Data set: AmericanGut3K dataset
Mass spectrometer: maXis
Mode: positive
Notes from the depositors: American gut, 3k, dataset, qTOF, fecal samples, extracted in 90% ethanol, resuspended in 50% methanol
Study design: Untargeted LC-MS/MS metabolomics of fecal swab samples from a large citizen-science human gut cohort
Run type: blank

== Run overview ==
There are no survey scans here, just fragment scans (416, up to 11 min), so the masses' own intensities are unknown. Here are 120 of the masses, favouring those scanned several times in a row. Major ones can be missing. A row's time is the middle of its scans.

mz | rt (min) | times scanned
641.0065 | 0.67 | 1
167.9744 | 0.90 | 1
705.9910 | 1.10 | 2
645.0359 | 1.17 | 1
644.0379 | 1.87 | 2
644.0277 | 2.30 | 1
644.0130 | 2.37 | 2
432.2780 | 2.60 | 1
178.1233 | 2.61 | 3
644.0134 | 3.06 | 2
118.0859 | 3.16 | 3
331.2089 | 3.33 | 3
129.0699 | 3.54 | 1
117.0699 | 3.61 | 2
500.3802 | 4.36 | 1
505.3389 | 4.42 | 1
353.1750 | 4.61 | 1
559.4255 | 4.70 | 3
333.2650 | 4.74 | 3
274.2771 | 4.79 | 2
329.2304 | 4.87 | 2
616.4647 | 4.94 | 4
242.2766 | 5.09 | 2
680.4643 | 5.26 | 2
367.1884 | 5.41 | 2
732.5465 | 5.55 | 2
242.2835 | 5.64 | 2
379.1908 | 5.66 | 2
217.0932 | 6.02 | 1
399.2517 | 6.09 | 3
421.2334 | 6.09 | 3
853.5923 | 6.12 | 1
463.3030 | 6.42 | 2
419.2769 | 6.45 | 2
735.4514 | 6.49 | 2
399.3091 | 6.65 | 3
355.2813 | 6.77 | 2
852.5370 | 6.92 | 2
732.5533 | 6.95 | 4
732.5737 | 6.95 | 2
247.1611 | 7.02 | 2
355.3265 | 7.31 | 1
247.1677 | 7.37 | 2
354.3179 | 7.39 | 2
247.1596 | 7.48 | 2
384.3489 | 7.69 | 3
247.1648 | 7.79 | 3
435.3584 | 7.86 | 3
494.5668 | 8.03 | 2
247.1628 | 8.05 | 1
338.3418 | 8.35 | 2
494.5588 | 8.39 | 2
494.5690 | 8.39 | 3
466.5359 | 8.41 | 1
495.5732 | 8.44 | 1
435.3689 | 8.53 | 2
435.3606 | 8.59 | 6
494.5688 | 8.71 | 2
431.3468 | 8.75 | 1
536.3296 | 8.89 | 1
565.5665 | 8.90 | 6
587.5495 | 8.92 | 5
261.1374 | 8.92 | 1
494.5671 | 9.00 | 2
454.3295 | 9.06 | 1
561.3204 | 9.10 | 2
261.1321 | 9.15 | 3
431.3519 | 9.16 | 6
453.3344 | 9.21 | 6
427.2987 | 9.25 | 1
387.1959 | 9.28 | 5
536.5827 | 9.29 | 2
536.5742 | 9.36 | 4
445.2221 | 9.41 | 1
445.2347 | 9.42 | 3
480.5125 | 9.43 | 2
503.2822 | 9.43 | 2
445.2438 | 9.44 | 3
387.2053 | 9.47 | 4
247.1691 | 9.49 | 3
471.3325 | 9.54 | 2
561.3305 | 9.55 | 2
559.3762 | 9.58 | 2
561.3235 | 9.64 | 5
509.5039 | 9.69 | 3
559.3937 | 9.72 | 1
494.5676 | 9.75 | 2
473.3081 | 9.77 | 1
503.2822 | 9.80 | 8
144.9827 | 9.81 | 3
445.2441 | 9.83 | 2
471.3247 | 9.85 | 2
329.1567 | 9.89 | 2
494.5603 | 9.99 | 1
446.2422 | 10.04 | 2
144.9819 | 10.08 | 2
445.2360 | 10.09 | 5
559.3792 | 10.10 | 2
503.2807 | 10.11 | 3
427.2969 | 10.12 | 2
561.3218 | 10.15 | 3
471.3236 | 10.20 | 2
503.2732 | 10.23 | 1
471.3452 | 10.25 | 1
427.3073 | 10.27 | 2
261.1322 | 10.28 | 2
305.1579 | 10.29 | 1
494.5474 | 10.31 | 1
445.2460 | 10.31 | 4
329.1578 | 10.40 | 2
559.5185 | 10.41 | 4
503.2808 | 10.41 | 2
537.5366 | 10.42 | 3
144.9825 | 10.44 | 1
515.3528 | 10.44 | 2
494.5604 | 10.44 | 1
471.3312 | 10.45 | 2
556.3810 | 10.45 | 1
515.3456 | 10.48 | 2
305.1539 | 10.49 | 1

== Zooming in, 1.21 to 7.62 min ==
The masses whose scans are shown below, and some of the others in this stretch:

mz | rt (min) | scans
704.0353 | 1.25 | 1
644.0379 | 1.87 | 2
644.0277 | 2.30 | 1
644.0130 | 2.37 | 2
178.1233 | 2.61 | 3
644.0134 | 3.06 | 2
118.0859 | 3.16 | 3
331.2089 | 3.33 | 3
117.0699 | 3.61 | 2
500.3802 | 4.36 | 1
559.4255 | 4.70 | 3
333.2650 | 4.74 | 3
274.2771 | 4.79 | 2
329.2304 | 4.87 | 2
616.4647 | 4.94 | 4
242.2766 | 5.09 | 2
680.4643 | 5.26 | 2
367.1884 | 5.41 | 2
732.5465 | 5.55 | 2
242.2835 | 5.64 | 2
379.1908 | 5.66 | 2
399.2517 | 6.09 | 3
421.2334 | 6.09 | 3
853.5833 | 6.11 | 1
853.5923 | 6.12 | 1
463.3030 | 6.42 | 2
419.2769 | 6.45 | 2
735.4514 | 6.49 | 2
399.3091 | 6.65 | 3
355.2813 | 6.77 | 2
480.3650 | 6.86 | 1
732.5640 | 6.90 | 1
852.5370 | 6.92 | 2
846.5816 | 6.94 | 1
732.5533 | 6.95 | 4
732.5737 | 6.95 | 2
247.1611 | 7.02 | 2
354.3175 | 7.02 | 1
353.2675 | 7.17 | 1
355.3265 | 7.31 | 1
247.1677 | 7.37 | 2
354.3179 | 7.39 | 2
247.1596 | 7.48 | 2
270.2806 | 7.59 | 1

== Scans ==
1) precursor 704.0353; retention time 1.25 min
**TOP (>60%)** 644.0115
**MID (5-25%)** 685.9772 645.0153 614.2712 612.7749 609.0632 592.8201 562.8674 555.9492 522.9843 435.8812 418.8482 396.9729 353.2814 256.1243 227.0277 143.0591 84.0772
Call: Level 4: C18H20F3N3O21S | [M+H]+.
Annotated peaks: 143.0591 C9H7N2+; 609.0632 C18H20F3N2O18+; 644.0115 C16H17F3N3O19S+

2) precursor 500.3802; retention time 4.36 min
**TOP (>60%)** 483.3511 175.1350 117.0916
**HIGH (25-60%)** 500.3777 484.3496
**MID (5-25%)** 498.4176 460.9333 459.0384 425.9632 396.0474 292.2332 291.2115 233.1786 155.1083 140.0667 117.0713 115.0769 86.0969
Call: The ion is C24H54NO9+. (p = 0.98).
Annotated peaks: 117.0916 C6H13O2+; 175.1350 C12H17N+•; 483.3511 C24H51O9+; 484.3496 C23H50NO9+; 500.3777 precursor

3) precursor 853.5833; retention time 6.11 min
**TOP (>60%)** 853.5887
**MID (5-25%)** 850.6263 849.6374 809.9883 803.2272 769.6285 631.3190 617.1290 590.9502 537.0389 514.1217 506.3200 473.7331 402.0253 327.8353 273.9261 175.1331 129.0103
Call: Ion formula probably C42H86NaO15+. Another ion of the same compound would help confirm this.

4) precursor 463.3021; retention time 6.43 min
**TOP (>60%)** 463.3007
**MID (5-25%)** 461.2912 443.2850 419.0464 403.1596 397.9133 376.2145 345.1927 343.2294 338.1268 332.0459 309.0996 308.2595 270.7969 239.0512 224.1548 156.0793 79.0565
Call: Ion formula probably C25H44NaO6+. Another ion of the same compound would help confirm this.

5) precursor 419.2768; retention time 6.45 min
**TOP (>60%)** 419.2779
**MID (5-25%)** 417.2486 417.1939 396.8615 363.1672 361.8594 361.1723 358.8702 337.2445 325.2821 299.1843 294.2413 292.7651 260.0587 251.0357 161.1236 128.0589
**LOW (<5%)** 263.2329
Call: Ion formula probably C25H39O5+. A better scan would help confirm this.

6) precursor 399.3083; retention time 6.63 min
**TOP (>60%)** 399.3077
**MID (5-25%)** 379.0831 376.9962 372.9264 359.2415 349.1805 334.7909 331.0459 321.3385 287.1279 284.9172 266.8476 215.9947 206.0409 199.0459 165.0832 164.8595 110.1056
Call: Ion formula probably C21H44NaO5+. Another ion of the same compound would help confirm this.

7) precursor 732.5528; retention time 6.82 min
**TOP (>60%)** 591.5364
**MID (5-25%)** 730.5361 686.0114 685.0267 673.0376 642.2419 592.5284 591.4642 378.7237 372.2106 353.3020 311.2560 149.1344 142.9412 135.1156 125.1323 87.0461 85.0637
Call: [M+H]+ of PE 35:1, C40H78NO8P (rule-based lipid annotation). Only the total of carbons and double bonds is known.
Annotated peaks: 85.0637 C5H9O+; 125.1323 C9H17+; 135.1156 C10H15+; 311.2560 C19H35O3+; 353.3020 C22H41O3+; 591.5364 C38H71O4+; 592.5284 C37H70NO4+

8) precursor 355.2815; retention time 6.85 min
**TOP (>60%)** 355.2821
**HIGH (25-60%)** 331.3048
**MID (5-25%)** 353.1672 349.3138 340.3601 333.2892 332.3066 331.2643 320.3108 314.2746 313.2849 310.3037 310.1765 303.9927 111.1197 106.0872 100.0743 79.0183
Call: Ion formula probably C21H39O4+. A better scan would help confirm this.

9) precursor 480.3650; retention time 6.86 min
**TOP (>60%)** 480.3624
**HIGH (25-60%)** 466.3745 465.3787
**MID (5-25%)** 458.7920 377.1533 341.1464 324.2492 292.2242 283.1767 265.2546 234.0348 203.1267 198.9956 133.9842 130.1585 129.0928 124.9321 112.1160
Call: Ion formula probably C26H51NNaO5+. Another ion of the same compound would help confirm this.

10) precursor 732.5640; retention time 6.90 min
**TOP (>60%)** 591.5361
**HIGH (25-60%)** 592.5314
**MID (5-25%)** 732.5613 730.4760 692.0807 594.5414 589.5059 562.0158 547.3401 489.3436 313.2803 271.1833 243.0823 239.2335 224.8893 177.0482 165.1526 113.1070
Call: By mass alone: 113.1070 C6H13N2+.

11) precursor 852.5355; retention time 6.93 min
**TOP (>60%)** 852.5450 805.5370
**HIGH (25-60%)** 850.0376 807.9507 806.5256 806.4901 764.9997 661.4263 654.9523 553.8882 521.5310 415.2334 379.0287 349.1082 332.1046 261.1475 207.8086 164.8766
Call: Precursor loses CH2O2 to 806.5256, C2H6O to 806.4901.

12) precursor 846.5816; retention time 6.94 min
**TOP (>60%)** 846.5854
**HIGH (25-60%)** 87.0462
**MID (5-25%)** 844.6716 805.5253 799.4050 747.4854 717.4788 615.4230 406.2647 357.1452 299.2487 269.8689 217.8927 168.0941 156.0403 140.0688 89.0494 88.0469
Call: Ion formula probably C42H85O16+. The selected precursor is its M+1 isotope peak.

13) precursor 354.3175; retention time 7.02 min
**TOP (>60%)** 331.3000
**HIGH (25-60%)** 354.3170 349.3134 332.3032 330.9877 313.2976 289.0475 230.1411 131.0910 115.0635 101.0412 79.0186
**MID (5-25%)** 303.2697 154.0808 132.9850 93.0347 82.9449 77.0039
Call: By mass alone: 79.0186 C5H3O+.

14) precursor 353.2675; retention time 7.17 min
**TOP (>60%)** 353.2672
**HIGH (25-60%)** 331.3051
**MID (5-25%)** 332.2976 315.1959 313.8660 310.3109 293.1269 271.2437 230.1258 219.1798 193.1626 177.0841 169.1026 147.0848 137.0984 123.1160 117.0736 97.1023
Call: The ion is C19H38NaO4+. Another ion of the same compound would help confirm this.

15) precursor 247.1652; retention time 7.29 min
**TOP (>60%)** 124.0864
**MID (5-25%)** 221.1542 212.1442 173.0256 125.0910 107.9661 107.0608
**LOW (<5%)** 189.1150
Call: Ion formula probably C12H19N6+. A better scan would help confirm this. (p = 0.76).
Annotated peaks: 107.0608 C6H7N2+; 124.0864 C6H10N3+

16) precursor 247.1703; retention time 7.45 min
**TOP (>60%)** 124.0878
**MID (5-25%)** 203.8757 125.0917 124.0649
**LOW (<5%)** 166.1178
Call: Ion formula probably C16H23O2+. A better scan would help confirm this. (p = 0.57)

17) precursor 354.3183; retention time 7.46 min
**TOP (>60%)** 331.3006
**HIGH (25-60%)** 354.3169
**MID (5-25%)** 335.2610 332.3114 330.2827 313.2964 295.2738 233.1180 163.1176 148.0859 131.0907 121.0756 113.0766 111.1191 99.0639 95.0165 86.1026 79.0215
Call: By mass alone: 148.0859 C8H10N3+, 121.0756 C7H9N2+.

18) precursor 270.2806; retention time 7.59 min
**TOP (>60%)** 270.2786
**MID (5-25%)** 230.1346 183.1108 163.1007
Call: Ion formula probably C17H36NO+. A better scan would help confirm this.

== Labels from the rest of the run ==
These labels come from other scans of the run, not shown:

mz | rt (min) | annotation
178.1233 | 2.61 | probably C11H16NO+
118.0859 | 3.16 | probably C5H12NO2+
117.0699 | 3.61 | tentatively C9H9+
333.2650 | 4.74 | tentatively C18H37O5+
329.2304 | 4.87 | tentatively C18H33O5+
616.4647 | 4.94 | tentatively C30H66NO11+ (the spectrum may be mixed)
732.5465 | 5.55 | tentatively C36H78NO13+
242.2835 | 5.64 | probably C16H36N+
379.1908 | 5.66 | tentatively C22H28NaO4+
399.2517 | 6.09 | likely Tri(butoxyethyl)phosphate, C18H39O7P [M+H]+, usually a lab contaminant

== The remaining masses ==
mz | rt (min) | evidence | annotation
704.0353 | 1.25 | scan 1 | probably C18H20F3N3O21S [M+H]+
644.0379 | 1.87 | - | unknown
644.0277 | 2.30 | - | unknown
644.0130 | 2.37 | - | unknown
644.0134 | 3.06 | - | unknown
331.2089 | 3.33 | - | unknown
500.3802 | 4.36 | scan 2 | C24H54NO9+
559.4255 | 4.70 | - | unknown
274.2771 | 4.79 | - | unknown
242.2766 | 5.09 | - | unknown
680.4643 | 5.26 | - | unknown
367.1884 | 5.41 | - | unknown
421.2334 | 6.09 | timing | probably [M+Na]+ of the molecule that gives 399.2517 (likely Tri(butoxyethyl)phosphate), usually a lab contaminant
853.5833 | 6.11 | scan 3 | tentatively C42H86NaO15+
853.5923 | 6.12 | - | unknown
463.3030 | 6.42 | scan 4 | tentatively C25H44NaO6+
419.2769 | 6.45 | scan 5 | tentatively C25H39O5+
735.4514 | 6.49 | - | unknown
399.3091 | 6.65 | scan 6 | tentatively C21H44NaO5+
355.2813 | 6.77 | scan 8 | tentatively C21H39O4+
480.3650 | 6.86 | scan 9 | tentatively C26H51NNaO5+
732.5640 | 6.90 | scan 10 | unknown
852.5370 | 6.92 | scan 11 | unknown
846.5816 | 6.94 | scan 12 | perhaps an isotope peak of C42H85O16+
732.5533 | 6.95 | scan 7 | PE 35:1, C40H78NO8P [M+H]+
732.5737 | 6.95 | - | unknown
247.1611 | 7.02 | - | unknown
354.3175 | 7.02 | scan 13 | unknown
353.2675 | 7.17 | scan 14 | probably C19H38NaO4+
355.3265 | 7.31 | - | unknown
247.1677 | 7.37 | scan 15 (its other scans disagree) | tentatively C12H19N6+
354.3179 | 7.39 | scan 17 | unknown
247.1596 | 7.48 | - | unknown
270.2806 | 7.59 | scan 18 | tentatively C17H36NO+

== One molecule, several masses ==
- At 6.09 min, 2 masses probably come from one molecule, likely Tri(butoxyethyl)phosphate (C18H39O7P), usually a lab contaminant: 399.2517 [M+H]+ and 421.2334 [M+Na]+.